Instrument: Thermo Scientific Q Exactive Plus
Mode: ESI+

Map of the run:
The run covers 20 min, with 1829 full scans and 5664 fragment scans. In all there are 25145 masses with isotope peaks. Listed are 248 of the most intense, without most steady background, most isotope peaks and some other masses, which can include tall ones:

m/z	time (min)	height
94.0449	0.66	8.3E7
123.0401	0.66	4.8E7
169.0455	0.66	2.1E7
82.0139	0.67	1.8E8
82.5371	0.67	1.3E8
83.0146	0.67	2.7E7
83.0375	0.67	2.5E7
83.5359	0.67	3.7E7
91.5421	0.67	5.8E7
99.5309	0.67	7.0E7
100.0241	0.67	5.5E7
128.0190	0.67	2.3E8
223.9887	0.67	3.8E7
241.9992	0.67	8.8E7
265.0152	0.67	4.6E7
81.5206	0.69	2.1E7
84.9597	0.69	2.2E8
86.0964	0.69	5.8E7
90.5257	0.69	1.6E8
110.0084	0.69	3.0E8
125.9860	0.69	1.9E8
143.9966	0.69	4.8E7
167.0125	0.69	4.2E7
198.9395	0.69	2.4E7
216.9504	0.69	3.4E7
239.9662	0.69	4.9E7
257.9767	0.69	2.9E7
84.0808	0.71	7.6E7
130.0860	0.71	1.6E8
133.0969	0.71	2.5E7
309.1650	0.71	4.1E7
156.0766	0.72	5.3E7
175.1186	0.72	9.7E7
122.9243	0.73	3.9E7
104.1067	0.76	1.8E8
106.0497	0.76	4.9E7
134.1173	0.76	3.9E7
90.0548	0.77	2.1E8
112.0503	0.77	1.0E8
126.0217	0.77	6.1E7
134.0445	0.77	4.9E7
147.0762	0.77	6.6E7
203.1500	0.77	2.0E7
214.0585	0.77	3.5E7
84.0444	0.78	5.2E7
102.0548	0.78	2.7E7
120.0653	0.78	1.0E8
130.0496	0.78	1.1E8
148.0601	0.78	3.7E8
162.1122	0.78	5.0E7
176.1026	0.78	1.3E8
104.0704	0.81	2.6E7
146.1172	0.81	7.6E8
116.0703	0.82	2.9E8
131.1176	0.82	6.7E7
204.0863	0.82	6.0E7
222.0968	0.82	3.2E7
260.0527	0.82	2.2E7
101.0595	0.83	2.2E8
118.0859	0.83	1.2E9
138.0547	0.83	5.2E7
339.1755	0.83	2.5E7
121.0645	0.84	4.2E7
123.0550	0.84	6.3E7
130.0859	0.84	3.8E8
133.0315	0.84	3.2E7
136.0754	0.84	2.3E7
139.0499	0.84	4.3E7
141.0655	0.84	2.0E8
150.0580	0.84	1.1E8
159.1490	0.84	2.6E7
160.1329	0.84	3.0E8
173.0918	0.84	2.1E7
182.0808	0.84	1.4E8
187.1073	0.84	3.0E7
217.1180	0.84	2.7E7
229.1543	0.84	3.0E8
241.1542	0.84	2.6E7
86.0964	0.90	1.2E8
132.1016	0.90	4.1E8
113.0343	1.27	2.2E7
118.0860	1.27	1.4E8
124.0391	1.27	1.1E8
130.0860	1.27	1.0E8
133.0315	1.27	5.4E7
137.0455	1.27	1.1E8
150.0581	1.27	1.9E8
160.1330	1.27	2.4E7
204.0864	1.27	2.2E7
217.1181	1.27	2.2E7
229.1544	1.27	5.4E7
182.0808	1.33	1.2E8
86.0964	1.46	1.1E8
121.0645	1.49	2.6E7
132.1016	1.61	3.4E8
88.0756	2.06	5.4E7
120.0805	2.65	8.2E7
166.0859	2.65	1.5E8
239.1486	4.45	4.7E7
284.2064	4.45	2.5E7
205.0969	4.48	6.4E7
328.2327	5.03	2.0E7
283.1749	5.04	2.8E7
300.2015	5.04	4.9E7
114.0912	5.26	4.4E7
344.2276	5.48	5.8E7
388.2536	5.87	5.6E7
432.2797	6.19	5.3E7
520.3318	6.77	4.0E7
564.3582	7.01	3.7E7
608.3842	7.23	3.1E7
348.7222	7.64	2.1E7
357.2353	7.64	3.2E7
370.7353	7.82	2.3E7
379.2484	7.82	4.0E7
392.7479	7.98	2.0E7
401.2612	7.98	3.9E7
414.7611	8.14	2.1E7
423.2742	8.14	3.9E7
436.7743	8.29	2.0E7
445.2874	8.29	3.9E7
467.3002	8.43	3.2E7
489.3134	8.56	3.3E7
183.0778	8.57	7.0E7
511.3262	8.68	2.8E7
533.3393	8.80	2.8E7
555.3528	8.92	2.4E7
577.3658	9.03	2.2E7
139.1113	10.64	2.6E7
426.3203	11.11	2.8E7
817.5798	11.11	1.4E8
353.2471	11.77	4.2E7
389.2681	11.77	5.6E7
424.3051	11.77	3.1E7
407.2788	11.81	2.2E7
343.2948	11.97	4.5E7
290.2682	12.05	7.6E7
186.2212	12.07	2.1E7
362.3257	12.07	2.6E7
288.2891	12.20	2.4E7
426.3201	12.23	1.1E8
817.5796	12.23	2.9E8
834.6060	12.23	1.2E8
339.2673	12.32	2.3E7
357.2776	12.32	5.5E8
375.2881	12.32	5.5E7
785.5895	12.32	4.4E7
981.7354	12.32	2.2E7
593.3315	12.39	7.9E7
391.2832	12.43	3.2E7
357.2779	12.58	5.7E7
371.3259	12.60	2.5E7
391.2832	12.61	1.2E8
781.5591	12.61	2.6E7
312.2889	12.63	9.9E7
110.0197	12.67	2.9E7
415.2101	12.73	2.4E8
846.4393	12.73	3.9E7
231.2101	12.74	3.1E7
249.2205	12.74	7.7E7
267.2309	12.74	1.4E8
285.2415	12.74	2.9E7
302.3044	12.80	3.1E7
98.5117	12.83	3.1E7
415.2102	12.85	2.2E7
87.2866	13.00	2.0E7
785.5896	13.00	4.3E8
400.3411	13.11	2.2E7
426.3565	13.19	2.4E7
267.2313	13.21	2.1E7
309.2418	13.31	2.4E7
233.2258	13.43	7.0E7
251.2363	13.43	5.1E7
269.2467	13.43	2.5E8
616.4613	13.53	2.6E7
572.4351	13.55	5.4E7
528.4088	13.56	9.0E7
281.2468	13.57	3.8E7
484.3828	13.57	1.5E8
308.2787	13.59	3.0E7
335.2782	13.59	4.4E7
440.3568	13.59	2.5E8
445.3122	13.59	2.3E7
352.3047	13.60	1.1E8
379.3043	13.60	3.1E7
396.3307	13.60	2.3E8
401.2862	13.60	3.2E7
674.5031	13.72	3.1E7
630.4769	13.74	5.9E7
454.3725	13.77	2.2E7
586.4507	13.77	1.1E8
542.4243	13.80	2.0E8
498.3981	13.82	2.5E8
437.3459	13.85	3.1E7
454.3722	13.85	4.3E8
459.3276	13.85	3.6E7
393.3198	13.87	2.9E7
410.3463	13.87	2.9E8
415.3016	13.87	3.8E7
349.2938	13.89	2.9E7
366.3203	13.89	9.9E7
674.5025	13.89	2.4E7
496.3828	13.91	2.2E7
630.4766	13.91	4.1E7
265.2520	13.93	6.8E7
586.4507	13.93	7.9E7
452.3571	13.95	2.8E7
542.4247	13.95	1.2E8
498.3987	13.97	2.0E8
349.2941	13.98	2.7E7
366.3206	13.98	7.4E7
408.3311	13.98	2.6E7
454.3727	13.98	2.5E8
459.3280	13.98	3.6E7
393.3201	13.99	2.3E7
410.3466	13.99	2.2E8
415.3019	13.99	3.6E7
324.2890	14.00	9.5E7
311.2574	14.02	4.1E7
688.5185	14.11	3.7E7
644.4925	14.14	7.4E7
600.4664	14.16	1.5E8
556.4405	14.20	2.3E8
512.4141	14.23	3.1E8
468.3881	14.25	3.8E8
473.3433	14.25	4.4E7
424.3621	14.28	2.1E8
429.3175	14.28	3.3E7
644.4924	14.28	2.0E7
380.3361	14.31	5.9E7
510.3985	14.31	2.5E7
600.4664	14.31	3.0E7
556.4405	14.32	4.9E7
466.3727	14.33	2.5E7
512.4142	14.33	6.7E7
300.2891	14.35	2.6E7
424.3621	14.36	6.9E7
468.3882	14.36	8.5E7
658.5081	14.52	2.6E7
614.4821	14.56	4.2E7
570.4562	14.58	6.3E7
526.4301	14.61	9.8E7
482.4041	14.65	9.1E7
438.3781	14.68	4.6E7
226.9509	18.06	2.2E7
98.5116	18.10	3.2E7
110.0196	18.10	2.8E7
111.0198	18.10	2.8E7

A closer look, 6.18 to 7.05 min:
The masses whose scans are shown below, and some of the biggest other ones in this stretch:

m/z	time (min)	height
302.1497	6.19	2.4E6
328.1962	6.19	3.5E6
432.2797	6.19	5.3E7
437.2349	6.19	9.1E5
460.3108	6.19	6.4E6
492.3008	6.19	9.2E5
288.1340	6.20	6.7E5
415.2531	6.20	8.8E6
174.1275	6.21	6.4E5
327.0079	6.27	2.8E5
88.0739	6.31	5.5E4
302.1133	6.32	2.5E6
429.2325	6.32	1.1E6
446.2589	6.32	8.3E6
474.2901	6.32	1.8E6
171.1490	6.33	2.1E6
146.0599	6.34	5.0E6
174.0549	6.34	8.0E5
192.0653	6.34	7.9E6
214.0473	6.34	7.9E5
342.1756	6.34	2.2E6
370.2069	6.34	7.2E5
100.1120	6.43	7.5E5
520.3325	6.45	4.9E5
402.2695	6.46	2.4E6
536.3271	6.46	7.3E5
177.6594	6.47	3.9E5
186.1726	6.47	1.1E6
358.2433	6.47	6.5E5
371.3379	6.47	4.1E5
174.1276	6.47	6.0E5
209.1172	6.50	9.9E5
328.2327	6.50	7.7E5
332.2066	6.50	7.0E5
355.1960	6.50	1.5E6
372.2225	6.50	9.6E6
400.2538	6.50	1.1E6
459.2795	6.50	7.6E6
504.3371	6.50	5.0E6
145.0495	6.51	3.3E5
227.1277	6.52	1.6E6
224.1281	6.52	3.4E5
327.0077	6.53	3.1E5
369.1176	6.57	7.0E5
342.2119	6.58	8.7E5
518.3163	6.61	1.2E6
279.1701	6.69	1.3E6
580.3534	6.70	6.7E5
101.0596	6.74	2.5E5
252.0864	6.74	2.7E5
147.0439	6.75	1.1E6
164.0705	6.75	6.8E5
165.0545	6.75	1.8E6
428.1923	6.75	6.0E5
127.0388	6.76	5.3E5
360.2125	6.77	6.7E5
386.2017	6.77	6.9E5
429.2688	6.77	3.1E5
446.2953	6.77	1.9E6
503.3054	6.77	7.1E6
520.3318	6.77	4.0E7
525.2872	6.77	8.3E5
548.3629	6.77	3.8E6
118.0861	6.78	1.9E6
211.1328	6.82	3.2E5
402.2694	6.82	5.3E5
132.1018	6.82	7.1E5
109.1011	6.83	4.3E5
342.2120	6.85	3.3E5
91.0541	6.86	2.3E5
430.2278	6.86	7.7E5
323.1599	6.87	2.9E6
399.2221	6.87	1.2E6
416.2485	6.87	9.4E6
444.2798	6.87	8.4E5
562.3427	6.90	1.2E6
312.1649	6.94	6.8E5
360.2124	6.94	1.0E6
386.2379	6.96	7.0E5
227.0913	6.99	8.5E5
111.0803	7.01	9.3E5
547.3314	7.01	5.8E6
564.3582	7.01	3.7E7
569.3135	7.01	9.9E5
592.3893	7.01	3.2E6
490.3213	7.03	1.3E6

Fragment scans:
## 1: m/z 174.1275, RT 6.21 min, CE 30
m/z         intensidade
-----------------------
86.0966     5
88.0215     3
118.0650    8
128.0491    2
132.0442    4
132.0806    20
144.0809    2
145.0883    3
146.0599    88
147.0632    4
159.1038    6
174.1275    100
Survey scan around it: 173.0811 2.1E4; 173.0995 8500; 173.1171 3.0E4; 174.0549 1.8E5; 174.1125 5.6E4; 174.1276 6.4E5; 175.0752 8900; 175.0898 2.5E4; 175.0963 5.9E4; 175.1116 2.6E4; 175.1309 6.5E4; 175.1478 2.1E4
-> Ion formula C12H16N+; adduct and structure open.

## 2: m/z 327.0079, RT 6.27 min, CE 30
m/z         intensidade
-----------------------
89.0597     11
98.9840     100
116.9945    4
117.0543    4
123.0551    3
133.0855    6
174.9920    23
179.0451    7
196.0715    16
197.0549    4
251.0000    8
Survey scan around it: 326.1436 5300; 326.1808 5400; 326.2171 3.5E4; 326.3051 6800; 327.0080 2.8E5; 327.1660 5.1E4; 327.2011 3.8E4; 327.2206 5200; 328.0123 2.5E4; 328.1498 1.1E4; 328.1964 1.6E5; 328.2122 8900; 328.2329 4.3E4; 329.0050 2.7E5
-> Ion formula C9H19Cl3O4P+; adduct and structure open. (p = 0.98). Class: Organic phosphoric acids and derivatives.
Chance of each structure for C9H18Cl3O4P [M+H]+: Tris(1-chloro-2-propyl)phosphate, CC(CCl)OP(=O)(OC(C)CCl)OC(C)CCl: 0.28 | bis(1-chloropropan-2-yl) 2-chloropropyl phosphate, CC(Cl)COP(=O)(OC(C)CCl)OC(C)CCl: 0.05 | Tris(2-chloropropyl) phosphate, CC(Cl)COP(=O)(OCC(C)Cl)OCC(C)Cl: 0.04 | other: 0.63

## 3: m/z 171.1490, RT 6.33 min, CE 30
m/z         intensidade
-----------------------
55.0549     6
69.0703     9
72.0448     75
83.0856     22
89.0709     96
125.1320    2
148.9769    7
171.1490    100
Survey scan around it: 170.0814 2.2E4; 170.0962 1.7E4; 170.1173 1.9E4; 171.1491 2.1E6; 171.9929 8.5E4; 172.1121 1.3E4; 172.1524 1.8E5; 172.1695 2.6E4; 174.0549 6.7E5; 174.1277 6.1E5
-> C9H19N2O+; most likely C9H18N2O as [M+H]+. No structure assigned. (p = 0.90).
Chance of each structure for C9H18N2O [M+H]+: 3-Cyclohexyl-1,1-dimethylurea, CN(C)C(=O)NC1CCCCC1: 0.28 | other: 0.72
Peaks: m/z 171.1490 precursor | m/z 89.0709 C3H9N2O+ loss of C6H10 | m/z 83.0856 C6H11+ loss of C3H8N2O | m/z 72.0448 C3H6NO+ loss of C6H13N | m/z 69.0703 C5H9+ loss of C4H10N2O | m/z 55.0549 C4H7+ loss of C5H12N2O

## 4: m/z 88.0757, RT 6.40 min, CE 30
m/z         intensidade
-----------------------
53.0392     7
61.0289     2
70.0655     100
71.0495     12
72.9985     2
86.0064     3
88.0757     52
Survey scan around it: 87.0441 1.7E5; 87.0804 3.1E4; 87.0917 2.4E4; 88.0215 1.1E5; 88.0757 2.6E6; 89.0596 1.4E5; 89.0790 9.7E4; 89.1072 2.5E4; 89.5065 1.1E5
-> C4H10NO+; most likely C4H9NO as [M+H]+. No structure assigned. (p = 0.96).
Chance of each structure for C4H9NO [M+H]+: 3-iminobutan-2-ol, CC(=N)C(C)O: 0.13 | 4-iminobutan-2-ol, CC(O)CC=N: 0.08 | 4-iminobutan-1-ol, N=CCCCO: 0.05 | other: 0.74
Peaks: m/z 88.0757 precursor | m/z 71.0495 C4H7O+ loss of NH3 | m/z 70.0655 C4H8N+ loss of H2O | m/z 53.0392 C4H5+ loss of H2O + NH3

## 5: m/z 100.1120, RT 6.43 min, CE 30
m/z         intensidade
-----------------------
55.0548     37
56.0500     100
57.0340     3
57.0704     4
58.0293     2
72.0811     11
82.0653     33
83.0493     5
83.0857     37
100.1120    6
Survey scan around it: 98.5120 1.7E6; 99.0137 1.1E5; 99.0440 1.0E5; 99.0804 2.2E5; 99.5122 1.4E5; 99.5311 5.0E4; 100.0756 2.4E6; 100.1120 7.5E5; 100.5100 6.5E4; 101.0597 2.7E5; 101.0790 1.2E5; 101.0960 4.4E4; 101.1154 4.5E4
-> C6H14N+; most likely C6H13N as [M+H]+. No structure assigned. (p = 0.99).
Chance of each structure for C6H13N [M+H]+: Cyclohexylamine, NC1CCCCC1: 0.45 | other: 0.55
Peaks: m/z 100.1120 precursor | m/z 83.0857 C6H11+ loss of NH3 | m/z 72.0811 C4H10N+ loss of C2H4 | m/z 57.0704 C4H9+ loss of C2H5N | m/z 56.0500 C3H6N+ loss of C3H8 | m/z 55.0548 C4H7+ loss of C2H7N

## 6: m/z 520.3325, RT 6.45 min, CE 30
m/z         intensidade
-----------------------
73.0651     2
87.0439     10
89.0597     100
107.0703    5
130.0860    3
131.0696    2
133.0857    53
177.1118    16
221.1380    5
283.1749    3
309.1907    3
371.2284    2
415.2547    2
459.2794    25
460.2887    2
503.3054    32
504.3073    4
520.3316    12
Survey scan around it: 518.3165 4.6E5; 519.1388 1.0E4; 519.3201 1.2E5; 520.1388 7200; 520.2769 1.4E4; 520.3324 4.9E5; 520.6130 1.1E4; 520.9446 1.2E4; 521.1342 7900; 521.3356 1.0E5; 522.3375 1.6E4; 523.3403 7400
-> Level 3: C22H46O12 | [M+NH4]+ | undecaethylene glycol or isomer | OCCOCCOCCOCCOCCOCCOCCOCCOCCOCCOCCO. Class: Organic oxygen compounds > Organooxygen compounds.
Peaks: m/z 520.3316 precursor | m/z 503.3054 C22H47O12+ loss of NH3 | m/z 221.1380 C10H21O5+ | m/z 177.1118 C8H17O4+ | m/z 131.0696 C6H11O3+ | m/z 89.0597 C4H9O2+ | m/z 87.0439 C4H7O2+ | m/z 73.0651 C4H9O+

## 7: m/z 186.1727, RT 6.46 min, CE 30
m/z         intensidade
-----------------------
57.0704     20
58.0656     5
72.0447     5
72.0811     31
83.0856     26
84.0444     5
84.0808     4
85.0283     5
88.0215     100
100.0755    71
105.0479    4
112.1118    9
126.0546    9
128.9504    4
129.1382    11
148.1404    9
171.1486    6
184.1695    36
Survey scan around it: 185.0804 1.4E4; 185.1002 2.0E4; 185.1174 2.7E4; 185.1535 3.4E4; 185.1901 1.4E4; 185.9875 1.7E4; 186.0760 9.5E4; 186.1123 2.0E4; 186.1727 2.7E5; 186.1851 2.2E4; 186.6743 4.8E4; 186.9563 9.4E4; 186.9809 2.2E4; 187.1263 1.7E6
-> By mass alone: 129.1382 C7H17N2+, 112.1118 C7H14N+.

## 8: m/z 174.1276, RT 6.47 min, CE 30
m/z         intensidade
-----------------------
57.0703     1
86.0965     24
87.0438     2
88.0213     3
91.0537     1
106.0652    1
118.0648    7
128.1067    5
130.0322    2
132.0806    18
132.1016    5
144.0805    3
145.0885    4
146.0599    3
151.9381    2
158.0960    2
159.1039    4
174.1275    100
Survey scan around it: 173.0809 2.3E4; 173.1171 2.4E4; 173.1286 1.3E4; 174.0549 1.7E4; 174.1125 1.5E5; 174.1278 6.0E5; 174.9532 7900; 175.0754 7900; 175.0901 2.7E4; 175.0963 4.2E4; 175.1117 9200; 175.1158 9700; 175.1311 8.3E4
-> Ion formula C12H16N+; adduct and structure open. (p = 1.00).
Chance of each structure for C12H15N [M+H]+: 2,2,4-Trimethyl-1,2-dihydroquinoline, CC1=CC(C)(C)Nc2ccccc21: 0.35 | other: 0.65
Peaks: m/z 174.1275 precursor | m/z 159.1039 C11H13N+• | m/z 158.0960 C11H12N+ loss of CH4 | m/z 145.0885 C10H11N+• | m/z 144.0805 C10H10N+ loss of C2H6 | m/z 132.0806 C9H10N+ loss of C3H6 | m/z 118.0648 C8H8N+ loss of C4H8 | m/z 106.0652 C7H8N+ loss of C5H8 | m/z 91.0537 C7H7+ loss of C5H9N | m/z 86.0965 C5H12N+ loss of C7H4 | m/z 57.0703 C4H9+ loss of C8H7N

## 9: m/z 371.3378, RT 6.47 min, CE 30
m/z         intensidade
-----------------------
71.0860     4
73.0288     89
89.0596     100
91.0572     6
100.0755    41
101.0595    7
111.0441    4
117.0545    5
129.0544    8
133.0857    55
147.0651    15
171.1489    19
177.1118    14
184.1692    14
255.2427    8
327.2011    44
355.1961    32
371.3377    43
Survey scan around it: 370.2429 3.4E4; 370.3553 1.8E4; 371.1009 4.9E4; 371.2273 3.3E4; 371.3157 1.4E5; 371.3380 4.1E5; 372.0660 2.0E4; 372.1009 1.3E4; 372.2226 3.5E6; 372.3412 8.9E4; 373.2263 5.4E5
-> By mass alone: 171.1489 C9H19N2O+, 147.0651 C6H11O4+, 129.0544 C6H9O3+, 117.0545 C5H9O3+, 101.0595 C5H9O2+, 100.0755 C5H10NO+, 89.0596 C4H9O2+, 73.0288 C3H5O2+. Commonly read as 89.0596 (polyethylene glycol unit), though other structures fit.

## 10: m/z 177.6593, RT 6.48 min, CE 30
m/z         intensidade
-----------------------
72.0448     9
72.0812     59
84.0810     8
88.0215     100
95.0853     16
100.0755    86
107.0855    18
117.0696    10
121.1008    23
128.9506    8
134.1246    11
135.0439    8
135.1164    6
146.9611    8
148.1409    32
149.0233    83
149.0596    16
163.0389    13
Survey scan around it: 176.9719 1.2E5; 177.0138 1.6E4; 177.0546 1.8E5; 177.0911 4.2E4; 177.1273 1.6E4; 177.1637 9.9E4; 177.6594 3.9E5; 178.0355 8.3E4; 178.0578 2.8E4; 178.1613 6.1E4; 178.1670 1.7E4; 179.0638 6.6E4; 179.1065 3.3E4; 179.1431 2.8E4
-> Unassigned. The spectrum may be mixed.

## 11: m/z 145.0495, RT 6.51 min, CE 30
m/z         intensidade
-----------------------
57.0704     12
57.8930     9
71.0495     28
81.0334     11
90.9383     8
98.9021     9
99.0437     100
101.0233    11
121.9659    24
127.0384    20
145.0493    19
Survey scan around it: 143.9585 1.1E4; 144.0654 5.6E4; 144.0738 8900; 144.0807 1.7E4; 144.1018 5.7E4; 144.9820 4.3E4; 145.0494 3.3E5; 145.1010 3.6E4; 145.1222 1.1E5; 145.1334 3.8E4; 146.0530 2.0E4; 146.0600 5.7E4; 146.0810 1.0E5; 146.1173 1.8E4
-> Ion formula C6H9O4+; adduct and structure open. Possibly formed in the source. (p = 1.00).
Peaks: m/z 145.0493 precursor | m/z 127.0384 C6H7O3+ loss of H2O | m/z 101.0233 C4H5O3+ loss of C2H4O | m/z 99.0437 C5H7O2+ loss of CH2O2 | m/z 81.0334 C5H5O+ loss of CH2O2 + H2O | m/z 71.0495 C4H7O+ loss of C2H2O3 | m/z 57.0704 C4H9+ loss of C2O4

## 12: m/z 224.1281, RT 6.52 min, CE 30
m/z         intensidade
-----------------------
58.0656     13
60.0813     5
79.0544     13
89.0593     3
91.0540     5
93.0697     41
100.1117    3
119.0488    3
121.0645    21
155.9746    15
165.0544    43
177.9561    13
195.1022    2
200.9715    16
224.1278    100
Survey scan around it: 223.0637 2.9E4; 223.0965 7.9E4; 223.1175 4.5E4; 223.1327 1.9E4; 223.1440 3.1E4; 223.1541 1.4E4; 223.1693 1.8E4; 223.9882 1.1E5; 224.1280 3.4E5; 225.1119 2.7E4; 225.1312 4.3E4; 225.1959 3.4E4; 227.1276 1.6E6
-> Ion formula C12H18NO3+; adduct and structure open. (p = 1.00).
Peaks: m/z 224.1278 precursor | m/z 195.1022 C11H15O3+ loss of CH3N | m/z 165.0544 C9H9O3+ loss of C3H9N | m/z 121.0645 C8H9O+ loss of C4H9NO2 | m/z 119.0488 C8H7O+ loss of C4H11NO2 | m/z 100.1117 C6H14N+ loss of C6H4O3 | m/z 93.0697 C7H9+ loss of C5H9NO3 | m/z 91.0540 C7H7+ loss of C5H11NO3 | m/z 79.0544 C6H7+ loss of C6H11NO3 | m/z 60.0813 C3H10N+ loss of C9H8O3 | m/z 58.0656 C3H8N+ loss of C9H10O3

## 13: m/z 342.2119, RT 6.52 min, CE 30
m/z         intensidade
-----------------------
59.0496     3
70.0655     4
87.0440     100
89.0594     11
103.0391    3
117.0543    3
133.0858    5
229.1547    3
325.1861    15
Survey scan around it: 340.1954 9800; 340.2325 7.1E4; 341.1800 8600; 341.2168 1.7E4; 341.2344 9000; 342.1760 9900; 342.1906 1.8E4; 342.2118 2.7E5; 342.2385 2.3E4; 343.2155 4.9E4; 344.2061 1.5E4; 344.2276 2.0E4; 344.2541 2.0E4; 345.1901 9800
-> C14H32NO8+; most likely C14H28O8 as [M+NH4]+. No structure assigned. (p = 0.97).
Chance of each structure for C14H28O8 [M+NH4]+: COCCOCCOCCOCCOCCOCC(=O)OC: 0.19 | formylmethyl hexaethylene glycol, O=CCOCCOCCOCCOCCOCCOCCO: 0.04 | COC(=O)CCOCCOCCOCCOCCOCCO: 0.04 | other: 0.73
Peaks: m/z 325.1861 C14H29O8+ loss of NH3 | m/z 89.0594 C4H9O2+ | m/z 87.0440 C4H7O2+

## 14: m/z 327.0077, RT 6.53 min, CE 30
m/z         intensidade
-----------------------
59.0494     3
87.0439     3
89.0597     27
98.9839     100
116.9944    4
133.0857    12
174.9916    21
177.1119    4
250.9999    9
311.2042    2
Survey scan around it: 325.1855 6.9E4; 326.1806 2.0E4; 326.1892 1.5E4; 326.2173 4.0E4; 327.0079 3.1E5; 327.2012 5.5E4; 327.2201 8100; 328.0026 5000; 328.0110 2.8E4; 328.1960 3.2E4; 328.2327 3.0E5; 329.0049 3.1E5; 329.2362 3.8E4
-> Ion formula C9H19Cl3O4P+; adduct and structure open. (p = 0.98).
Chance of each structure for C9H18Cl3O4P [M+H]+: Tris(1-chloro-2-propyl)phosphate, CC(CCl)OP(=O)(OC(C)CCl)OC(C)CCl: 0.28 | bis(1-chloropropan-2-yl) 2-chloropropyl phosphate, CC(Cl)COP(=O)(OC(C)CCl)OC(C)CCl: 0.05 | Tris(2-chloropropyl) phosphate, CC(Cl)COP(=O)(OCC(C)Cl)OCC(C)Cl: 0.04 | other: 0.63

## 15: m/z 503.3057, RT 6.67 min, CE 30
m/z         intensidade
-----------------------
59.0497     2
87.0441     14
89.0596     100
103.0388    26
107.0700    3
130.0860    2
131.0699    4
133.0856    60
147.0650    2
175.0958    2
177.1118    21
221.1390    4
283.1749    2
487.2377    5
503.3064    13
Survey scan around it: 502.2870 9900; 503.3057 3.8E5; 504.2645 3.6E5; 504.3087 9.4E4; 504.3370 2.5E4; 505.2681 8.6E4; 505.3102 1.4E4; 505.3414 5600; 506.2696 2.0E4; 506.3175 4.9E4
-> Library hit: undecaethylene glycol; C22H46O12; [M+H]+; O(CCOCCO)CCOCCOCCOCCOCCOCCOCCOCCOCCO.
Peaks: m/z 503.3064 precursor | m/z 283.1749 C12H27O7+ (piece *OCCOCCOCCOCCOCCOCCO) | m/z 221.1390 C10H21O5+ (piece *CCOCCOCCOCCOCCO) | m/z 177.1118 C8H17O4+ (piece *CCOCCOCCOCCO) | m/z 175.0958 C8H15O4+ | m/z 131.0699 C6H11O3+ | m/z 107.0700 C4H11O3+ (piece *OCCOCCO) | m/z 89.0596 C4H9O2+ (piece *CCOCCO) | m/z 87.0441 C4H7O2+

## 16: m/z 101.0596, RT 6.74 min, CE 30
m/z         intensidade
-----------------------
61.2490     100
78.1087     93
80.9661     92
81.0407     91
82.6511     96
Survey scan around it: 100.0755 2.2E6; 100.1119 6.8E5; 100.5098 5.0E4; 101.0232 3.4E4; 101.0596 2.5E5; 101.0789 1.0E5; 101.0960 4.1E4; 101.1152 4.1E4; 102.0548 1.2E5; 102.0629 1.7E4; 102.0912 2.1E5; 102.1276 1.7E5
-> C5H9O2+; most likely C5H8O2 as [M+H]+. No structure assigned. Much of the strong signal is not assigned to this ion. The spectrum may be mixed.

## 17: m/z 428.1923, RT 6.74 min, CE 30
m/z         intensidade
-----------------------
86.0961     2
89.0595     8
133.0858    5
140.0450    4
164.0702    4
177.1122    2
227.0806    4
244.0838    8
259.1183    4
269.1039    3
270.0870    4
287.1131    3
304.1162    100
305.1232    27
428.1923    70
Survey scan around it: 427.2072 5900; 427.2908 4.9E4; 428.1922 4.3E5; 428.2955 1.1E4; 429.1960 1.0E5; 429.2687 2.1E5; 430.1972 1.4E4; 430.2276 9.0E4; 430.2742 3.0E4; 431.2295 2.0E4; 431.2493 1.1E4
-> By mass alone: 89.0595 C4H9O2+.

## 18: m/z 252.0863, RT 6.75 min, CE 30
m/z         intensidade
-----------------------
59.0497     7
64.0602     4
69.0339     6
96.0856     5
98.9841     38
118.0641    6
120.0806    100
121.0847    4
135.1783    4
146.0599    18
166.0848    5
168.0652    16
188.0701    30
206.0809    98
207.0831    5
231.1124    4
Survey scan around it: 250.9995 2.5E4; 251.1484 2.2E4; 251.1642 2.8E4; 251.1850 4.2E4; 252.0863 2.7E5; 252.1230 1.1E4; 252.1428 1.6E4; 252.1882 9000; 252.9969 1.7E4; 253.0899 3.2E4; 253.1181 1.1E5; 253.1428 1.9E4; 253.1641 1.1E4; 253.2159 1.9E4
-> [M+H]+ of C12H13NO5, probably n-carboxyacetyl-d-phenylalanine, O=C(O)CC(=O)NC(Cc1ccccc1)C(=O)O. (p = 0.73). Class: Carboxylic acids and derivatives.
Chance of each structure for C12H13NO5 [M+H]+: n-carboxyacetyl-d-phenylalanine, O=C(O)CC(=O)NC(Cc1ccccc1)C(=O)O: 0.73 | other: 0.27
Peaks: m/z 206.0809 C11H12NO3+ loss of CH2O2 | m/z 188.0701 C11H10NO2+ loss of CH2O2 + H2O | m/z 168.0652 C8H10NO3+ loss of C4H4O2 | m/z 146.0599 C9H8NO+ loss of C3H6O4 | m/z 120.0806 C8H10N+ phenylalanine immonium | m/z 118.0641 C8H8N+ loss of C4H6O5 | m/z 69.0339 C4H5O+ loss of C8H9NO4 | m/z 59.0497 C3H7O+ loss of C9H7NO4

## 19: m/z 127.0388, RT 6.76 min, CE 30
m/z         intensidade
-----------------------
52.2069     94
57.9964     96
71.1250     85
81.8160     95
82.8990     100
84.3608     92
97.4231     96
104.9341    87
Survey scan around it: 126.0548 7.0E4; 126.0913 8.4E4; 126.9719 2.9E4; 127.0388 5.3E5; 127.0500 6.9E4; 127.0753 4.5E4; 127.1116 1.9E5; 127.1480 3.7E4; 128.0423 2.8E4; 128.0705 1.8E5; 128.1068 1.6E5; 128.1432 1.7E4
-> Best ion formula, uncertain: C6H7O3+. Much of the strong signal is not assigned to this ion.

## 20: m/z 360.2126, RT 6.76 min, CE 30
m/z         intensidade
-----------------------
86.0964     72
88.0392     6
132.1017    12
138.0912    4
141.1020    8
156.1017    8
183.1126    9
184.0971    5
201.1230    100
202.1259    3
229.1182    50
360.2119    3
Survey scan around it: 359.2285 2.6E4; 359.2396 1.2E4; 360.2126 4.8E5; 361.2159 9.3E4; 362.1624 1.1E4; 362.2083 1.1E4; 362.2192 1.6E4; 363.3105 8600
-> C16H30N3O6+; most likely C16H29N3O6 as [M+H]+. No structure assigned. (p = 0.99). Class: Polypeptides.
Chance of each structure for C16H29N3O6 [M+H]+: Asp-Ile-Ile, CCC(C)C(NC(=O)C(NC(=O)C(N)CC(=O)O)C(C)CC)C(=O)O: 0.11 | Asp-Leu-Ile, CCC(C)C(NC(=O)C(CC(C)C)NC(=O)C(N)CC(=O)O)C(=O)O: 0.08 | Asp-Leu-Leu, CC(C)CC(NC(=O)C(CC(C)C)NC(=O)C(N)CC(=O)O)C(=O)O: 0.07 | Asp-Ile-Leu, CCC(C)C(NC(=O)C(N)CC(=O)O)C(=O)NC(CC(C)C)C(=O)O: 0.07 | other: 0.67
Peaks: m/z 360.2119 precursor | m/z 229.1182 C10H17N2O4+ loss of C6H13NO2 | m/z 201.1230 C9H17N2O3+ loss of C7H13NO3 | m/z 184.0971 C9H14NO3+ loss of C7H16N2O3 | m/z 183.1126 C9H15N2O2+ loss of C7H15NO4 | m/z 156.1017 C8H14NO2+ | m/z 141.1020 C7H13N2O+ | m/z 132.1017 C6H14NO2+ | m/z 88.0392 C3H6NO2+ | m/z 86.0964 C5H12N+

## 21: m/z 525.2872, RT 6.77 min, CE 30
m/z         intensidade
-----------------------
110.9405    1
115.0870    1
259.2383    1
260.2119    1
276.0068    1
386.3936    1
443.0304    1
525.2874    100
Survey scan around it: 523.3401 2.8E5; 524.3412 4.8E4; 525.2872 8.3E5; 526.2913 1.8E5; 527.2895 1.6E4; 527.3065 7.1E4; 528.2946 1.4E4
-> Elutes with scan 15, and together they fit one molecule, C22H46O12, as [M+H]+ there and [M+Na]+ here. The ion is then C22H46NaO12+.

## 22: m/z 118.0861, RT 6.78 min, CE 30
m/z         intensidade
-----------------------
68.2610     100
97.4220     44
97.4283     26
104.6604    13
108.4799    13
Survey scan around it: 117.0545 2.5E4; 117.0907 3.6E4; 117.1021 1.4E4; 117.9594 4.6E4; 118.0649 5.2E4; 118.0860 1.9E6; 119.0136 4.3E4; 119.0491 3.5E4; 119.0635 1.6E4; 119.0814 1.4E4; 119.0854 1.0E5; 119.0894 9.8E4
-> Best ion formula, uncertain: C5H12NO2+. This scan alone may not settle the call. Much of the strong signal is not assigned to this ion.

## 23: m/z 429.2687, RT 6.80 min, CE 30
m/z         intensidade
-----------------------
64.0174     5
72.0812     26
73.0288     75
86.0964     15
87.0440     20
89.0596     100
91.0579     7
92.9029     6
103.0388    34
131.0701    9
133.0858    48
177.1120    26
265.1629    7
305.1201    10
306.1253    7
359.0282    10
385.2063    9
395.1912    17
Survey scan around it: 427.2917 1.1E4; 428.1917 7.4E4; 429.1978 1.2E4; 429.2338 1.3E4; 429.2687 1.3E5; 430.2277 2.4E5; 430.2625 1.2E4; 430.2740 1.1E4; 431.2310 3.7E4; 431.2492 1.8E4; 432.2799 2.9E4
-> By mass alone: 131.0701 C6H11O3+, 103.0388 C4H7O3+, 89.0596 C4H9O2+, 87.0440 C4H7O2+, 86.0964 C5H12N+, 73.0288 C3H5O2+, 72.0812 C4H10N+. Commonly read as 89.0596 (polyethylene glycol unit), though other structures fit.

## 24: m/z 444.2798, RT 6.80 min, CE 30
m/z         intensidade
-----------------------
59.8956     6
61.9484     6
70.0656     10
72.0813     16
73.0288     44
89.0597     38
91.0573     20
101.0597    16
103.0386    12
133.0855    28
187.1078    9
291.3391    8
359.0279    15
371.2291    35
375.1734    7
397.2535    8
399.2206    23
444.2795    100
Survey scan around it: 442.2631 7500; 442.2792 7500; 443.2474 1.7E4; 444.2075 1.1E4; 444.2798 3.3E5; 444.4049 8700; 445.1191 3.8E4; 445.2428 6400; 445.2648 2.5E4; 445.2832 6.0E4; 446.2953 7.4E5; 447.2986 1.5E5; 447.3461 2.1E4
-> Ion formula C19H42NO10+; adduct and structure open. This scan alone may not settle the call. (p = 0.97).
Peaks: m/z 444.2795 precursor | m/z 399.2206 C17H35O10+ loss of C2H7N | m/z 371.2291 C19H33NO6+• | m/z 103.0386 C4H7O3+ | m/z 101.0597 C5H9O2+ | m/z 89.0597 C4H9O2+ | m/z 73.0288 C3H5O2+

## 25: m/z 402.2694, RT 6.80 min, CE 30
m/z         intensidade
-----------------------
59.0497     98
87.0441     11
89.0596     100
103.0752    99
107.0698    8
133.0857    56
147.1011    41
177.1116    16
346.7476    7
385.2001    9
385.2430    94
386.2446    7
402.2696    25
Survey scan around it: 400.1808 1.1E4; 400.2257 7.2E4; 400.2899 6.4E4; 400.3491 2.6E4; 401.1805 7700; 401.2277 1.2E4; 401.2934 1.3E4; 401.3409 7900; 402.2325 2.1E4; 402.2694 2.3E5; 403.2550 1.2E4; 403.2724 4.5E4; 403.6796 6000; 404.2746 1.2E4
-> [M+NH4]+ of C17H36O9, probably COCCOCCOCCOCCOCCOCCOCCOCCO. (p = 0.74).
Chance of each structure for C17H36O9 [M+NH4]+: COCCOCCOCCOCCOCCOCCOCCOCCO: 0.74 | other: 0.26
Peaks: m/z 402.2696 precursor | m/z 385.2430 C17H37O9+ loss of NH3 | m/z 177.1116 C8H17O4+ | m/z 147.1011 C7H15O3+ (piece *CCOCCOCCOC) | m/z 107.0698 C4H11O3+ (piece *OCCOCCO) | m/z 103.0752 C5H11O2+ (piece *CCOCCOC) | m/z 89.0596 C4H9O2+ | m/z 87.0441 C4H7O2+ | m/z 59.0497 C3H7O+

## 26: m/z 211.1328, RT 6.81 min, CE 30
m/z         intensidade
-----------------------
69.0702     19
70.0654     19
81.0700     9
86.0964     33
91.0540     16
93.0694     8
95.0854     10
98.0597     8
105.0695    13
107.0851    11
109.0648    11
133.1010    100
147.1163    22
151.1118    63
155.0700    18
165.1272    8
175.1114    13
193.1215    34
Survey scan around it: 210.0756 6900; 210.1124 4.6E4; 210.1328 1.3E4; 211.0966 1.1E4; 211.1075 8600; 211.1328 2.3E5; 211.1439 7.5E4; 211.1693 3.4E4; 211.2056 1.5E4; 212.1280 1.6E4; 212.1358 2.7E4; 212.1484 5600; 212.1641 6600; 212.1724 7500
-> Precursor loses H2O to 193.1215, C4H8 to 155.0700, C2H4O2 to 151.1118, CH2O2 + H2O to 147.1163. By mass alone: 165.1272 C11H17O+, 155.0700 C8H11O3+, 151.1118 C10H15O+, 147.1163 C11H15+, 109.0648 C7H9O+, 107.0851 C8H11+, 105.0695 C8H9+, 95.0854 C7H11+, 93.0694 C7H9+, 91.0540 C7H7+, 86.0964 C5H12N+, 81.0700 C6H9+, 69.0702 C5H9+. Commonly read as 91.0540 (benzyl or tropylium), 86.0964 (leucine or isoleucine immonium), though other structures fit.

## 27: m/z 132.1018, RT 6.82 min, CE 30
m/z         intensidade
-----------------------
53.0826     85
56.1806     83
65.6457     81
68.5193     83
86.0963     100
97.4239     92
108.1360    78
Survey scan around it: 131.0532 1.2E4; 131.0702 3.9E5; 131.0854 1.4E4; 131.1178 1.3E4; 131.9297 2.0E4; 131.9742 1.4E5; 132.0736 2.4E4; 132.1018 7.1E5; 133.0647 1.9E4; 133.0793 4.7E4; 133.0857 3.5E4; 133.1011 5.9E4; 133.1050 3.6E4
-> C6H14NO2+; most likely C6H13NO2 as [M+H]+. No structure assigned. Much of the strong signal is not assigned to this ion.

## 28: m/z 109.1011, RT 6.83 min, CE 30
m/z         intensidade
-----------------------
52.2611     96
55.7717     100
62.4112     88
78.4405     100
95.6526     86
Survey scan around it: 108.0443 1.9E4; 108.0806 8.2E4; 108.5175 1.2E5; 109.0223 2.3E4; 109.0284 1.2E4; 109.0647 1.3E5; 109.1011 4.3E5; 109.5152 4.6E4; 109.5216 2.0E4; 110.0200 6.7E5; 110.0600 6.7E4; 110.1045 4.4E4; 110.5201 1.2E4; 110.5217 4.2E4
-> Best ion formula, uncertain: C8H13+. This scan alone may not settle the call. Much of the strong signal is not assigned to this ion.

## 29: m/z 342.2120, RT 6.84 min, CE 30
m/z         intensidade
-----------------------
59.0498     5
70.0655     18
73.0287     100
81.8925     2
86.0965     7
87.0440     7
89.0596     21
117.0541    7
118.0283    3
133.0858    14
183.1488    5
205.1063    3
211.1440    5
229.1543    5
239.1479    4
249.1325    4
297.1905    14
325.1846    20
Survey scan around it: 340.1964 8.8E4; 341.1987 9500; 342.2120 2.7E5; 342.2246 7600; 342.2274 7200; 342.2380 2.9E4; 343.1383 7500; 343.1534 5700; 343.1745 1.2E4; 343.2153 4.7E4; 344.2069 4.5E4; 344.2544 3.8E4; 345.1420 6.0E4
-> Tentatively COCCOCCOCCOCCOCCOCCOC=O (C14H28O8, [M+NH4]+). (p = 0.54). Class: Carboxylic acids and derivatives.
Chance of each structure for C14H28O8 [M+NH4]+: COCCOCCOCCOCCOCCOCCOC=O: 0.54 | formylmethyl hexaethylene glycol, O=CCOCCOCCOCCOCCOCCOCCO: 0.04 | other: 0.42
Peaks: m/z 325.1846 C14H29O8+ loss of NH3 | m/z 297.1905 C13H29O7+ loss of CH3NO | m/z 239.1479 C10H23O6+ loss of C4H9NO2 | m/z 117.0541 C5H9O3+ | m/z 89.0596 C4H9O2+ | m/z 87.0440 C4H7O2+ | m/z 73.0287 C3H5O2+ | m/z 59.0498 C3H7O+

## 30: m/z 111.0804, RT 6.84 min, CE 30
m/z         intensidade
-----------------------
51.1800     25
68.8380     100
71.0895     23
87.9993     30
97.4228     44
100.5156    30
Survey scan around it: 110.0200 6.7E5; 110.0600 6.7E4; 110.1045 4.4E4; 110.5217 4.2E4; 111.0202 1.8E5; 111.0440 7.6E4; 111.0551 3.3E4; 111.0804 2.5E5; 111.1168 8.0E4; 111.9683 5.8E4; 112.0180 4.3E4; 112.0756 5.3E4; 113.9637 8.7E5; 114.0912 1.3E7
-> Ion formula C7H11O+; adduct and structure open. Possibly formed in the source. Much of the strong signal is not assigned to this ion. The spectrum may be mixed.

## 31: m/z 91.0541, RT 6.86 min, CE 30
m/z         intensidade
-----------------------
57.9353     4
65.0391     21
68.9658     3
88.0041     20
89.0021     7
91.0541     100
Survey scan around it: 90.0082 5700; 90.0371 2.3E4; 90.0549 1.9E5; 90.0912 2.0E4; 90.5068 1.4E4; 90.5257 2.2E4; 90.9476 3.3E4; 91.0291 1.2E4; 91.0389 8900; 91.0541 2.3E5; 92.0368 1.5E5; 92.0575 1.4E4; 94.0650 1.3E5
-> Best ion formula, uncertain: C7H7+. This scan alone may not settle the call.

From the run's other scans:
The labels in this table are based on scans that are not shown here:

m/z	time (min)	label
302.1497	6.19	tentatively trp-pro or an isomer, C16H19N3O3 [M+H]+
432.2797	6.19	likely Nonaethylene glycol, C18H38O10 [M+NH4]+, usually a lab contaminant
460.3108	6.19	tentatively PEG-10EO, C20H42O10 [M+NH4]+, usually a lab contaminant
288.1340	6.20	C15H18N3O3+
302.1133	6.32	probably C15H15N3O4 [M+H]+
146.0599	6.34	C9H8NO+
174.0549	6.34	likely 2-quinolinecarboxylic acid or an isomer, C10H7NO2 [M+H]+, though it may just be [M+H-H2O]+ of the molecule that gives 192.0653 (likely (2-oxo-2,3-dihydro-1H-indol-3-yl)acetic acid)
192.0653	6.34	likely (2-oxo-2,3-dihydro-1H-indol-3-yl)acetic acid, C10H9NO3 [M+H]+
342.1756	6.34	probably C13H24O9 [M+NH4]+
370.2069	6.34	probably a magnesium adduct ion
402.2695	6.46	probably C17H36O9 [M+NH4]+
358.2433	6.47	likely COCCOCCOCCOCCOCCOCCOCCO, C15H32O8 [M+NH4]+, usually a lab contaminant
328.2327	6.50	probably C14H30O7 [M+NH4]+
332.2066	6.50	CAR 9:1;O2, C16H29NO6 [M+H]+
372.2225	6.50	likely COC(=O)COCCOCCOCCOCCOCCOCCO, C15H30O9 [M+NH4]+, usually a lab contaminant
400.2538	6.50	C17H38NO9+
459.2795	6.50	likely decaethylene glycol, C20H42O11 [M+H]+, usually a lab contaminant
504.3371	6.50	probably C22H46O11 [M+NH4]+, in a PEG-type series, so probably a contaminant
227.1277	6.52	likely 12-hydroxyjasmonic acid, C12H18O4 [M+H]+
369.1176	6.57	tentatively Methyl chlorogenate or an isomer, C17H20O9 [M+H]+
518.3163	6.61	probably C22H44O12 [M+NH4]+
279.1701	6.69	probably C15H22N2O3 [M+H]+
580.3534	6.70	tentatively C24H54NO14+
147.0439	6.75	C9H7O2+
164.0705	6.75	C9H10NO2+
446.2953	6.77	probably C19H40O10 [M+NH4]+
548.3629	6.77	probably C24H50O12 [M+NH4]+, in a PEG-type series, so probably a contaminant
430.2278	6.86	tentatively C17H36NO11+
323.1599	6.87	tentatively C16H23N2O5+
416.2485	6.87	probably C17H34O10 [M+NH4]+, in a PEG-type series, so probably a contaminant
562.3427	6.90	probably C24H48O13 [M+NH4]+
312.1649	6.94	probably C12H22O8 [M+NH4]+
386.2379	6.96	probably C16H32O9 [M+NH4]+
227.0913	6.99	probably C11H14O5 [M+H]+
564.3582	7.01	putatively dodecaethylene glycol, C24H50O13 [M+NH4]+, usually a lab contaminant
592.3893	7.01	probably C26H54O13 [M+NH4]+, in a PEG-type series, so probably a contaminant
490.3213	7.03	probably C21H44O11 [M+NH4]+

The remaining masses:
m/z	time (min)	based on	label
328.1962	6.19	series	probably an ethoxylated polymer, one of a series with steps of C2H4O
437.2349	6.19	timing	probably [M+Na]+ of the molecule that gives 432.2797 (likely Nonaethylene glycol), usually a lab contaminant
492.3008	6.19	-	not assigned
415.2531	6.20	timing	probably [M+H]+ of the molecule that gives 432.2797 (likely Nonaethylene glycol), usually a lab contaminant
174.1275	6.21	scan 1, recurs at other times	probably C12H16N+ (perhaps background, or a peak's tail)
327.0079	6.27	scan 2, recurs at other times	C9H19Cl3O4P+ (perhaps background, or a peak's tail)
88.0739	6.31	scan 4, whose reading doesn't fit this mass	not assigned
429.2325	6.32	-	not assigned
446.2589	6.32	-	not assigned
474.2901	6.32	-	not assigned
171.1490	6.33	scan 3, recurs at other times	probably C9H18N2O [M+H]+ (perhaps background, or a peak's tail)
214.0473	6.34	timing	probably [M+Na]+ of the molecule that gives 192.0653 (likely (2-oxo-2,3-dihydro-1H-indol-3-yl)acetic acid)
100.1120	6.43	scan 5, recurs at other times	probably C6H13N [M+H]+ (perhaps background, or a peak's tail)
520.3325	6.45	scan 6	tentatively undecaethylene glycol or an isomer, C22H46O12 [M+NH4]+, usually a lab contaminant
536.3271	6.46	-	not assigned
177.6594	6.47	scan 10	not assigned
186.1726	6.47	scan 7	not assigned
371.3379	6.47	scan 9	not assigned
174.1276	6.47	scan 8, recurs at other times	C12H16N+ (perhaps background, or a peak's tail)
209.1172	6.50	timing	probably [M+H-H2O]+ of the molecule that gives 227.1277 (likely 12-hydroxyjasmonic acid)
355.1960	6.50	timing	probably [M+H]+ of the molecule that gives 372.2225 (likely COC(=O)COCCOCCOCCOCCOCCOCCO), usually a lab contaminant
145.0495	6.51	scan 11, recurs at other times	C6H9O4+ (perhaps background, or a peak's tail)
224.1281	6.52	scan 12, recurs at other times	C12H18NO3+ (perhaps background, or a peak's tail)
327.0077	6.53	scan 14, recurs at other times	C9H19Cl3O4P+ (perhaps background, or a peak's tail)
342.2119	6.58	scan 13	probably C14H28O8 [M+NH4]+
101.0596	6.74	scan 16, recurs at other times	probably C5H8O2 [M+H]+ (the spectrum may be mixed) (perhaps background, or a peak's tail)
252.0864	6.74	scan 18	likely n-carboxyacetyl-d-phenylalanine, C12H13NO5 [M+H]+
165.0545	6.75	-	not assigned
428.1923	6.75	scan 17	not assigned
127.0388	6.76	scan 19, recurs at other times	tentatively C6H7O3+ (the spectrum may be mixed) (perhaps background, or a peak's tail)
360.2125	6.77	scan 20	probably C16H29N3O6 [M+H]+
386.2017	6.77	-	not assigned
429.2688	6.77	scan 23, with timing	probably [M+H]+ of the molecule that gives 446.2953 (C19H40O10)
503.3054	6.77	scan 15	putatively undecaethylene glycol, C22H46O12 [M+H]+, usually a lab contaminant
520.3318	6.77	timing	probably [M+NH4]+ of the molecule that gives 503.3054 (putatively undecaethylene glycol), usually a lab contaminant
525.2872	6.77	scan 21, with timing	probably [M+Na]+ of the molecule that gives 503.3054 (putatively undecaethylene glycol), usually a lab contaminant
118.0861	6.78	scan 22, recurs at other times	tentatively C5H12NO2+ (the spectrum may be mixed) (perhaps background, or a peak's tail)
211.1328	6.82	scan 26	not assigned
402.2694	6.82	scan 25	likely COCCOCCOCCOCCOCCOCCOCCOCCO, C17H36O9 [M+NH4]+, usually a lab contaminant
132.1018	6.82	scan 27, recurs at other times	probably C6H13NO2 [M+H]+ (the spectrum may be mixed) (perhaps background, or a peak's tail)
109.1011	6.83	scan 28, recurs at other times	tentatively C8H13+ (the spectrum may be mixed) (perhaps background, or a peak's tail)
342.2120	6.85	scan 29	tentatively COCCOCCOCCOCCOCCOCCOC=O, C14H28O8 [M+NH4]+, usually a lab contaminant
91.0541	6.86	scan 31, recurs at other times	tentatively C7H7+ (perhaps background, or a peak's tail)
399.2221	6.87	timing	probably [M+H]+ of the molecule that gives 416.2485 (C17H34O10), in a PEG-type series, so probably a contaminant
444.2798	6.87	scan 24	probably C19H42NO10+
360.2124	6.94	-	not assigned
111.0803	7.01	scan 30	probably C7H11O+ (the spectrum may be mixed)
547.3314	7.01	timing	probably [M+H]+ of the molecule that gives 564.3582 (putatively dodecaethylene glycol), usually a lab contaminant
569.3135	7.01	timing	probably [M+Na]+ of the molecule that gives 564.3582 (putatively dodecaethylene glycol), usually a lab contaminant

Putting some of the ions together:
- At 6.19 min, 3 masses probably come from one molecule, likely Nonaethylene glycol (C18H38O10), usually a lab contaminant: 432.2797 [M+NH4]+, 415.2531 [M+H]+ and 437.2349 [M+Na]+.
- At 6.34 min, 2 masses probably come from one molecule, likely (2-oxo-2,3-dihydro-1H-indol-3-yl)acetic acid (C10H9NO3): 192.0653 [M+H]+ and 214.0473 [M+Na]+.
- At 6.50 min, 2 masses probably come from one molecule, likely COC(=O)COCCOCCOCCOCCOCCOCCO (C15H30O9), usually a lab contaminant: 372.2225 [M+NH4]+ and 355.1960 [M+H]+.
- At 6.52 min, 2 masses probably come from one molecule, likely 12-hydroxyjasmonic acid (C12H18O4): 227.1277 [M+H]+ and 209.1172 [M+H-H2O]+.
- At 6.77 min, 3 masses probably come from one molecule, putatively undecaethylene glycol (C22H46O12), usually a lab contaminant: 503.3054 [M+H]+, 525.2872 [M+Na]+ and 520.3318 [M+NH4]+.
- At 6.77 min, 2 masses probably come from one molecule, C19H40O10: 446.2953 [M+NH4]+ and 429.2688 [M+H]+.
- At 6.87 min, 2 masses probably come from one molecule, C17H34O10, in a PEG-type series, so probably a contaminant: 416.2485 [M+NH4]+ and 399.2221 [M+H]+.
- At 7.01 min, 3 masses probably come from one molecule, putatively dodecaethylene glycol (C24H50O13), usually a lab contaminant: 564.3582 [M+NH4]+, 547.3314 [M+H]+ and 569.3135 [M+Na]+.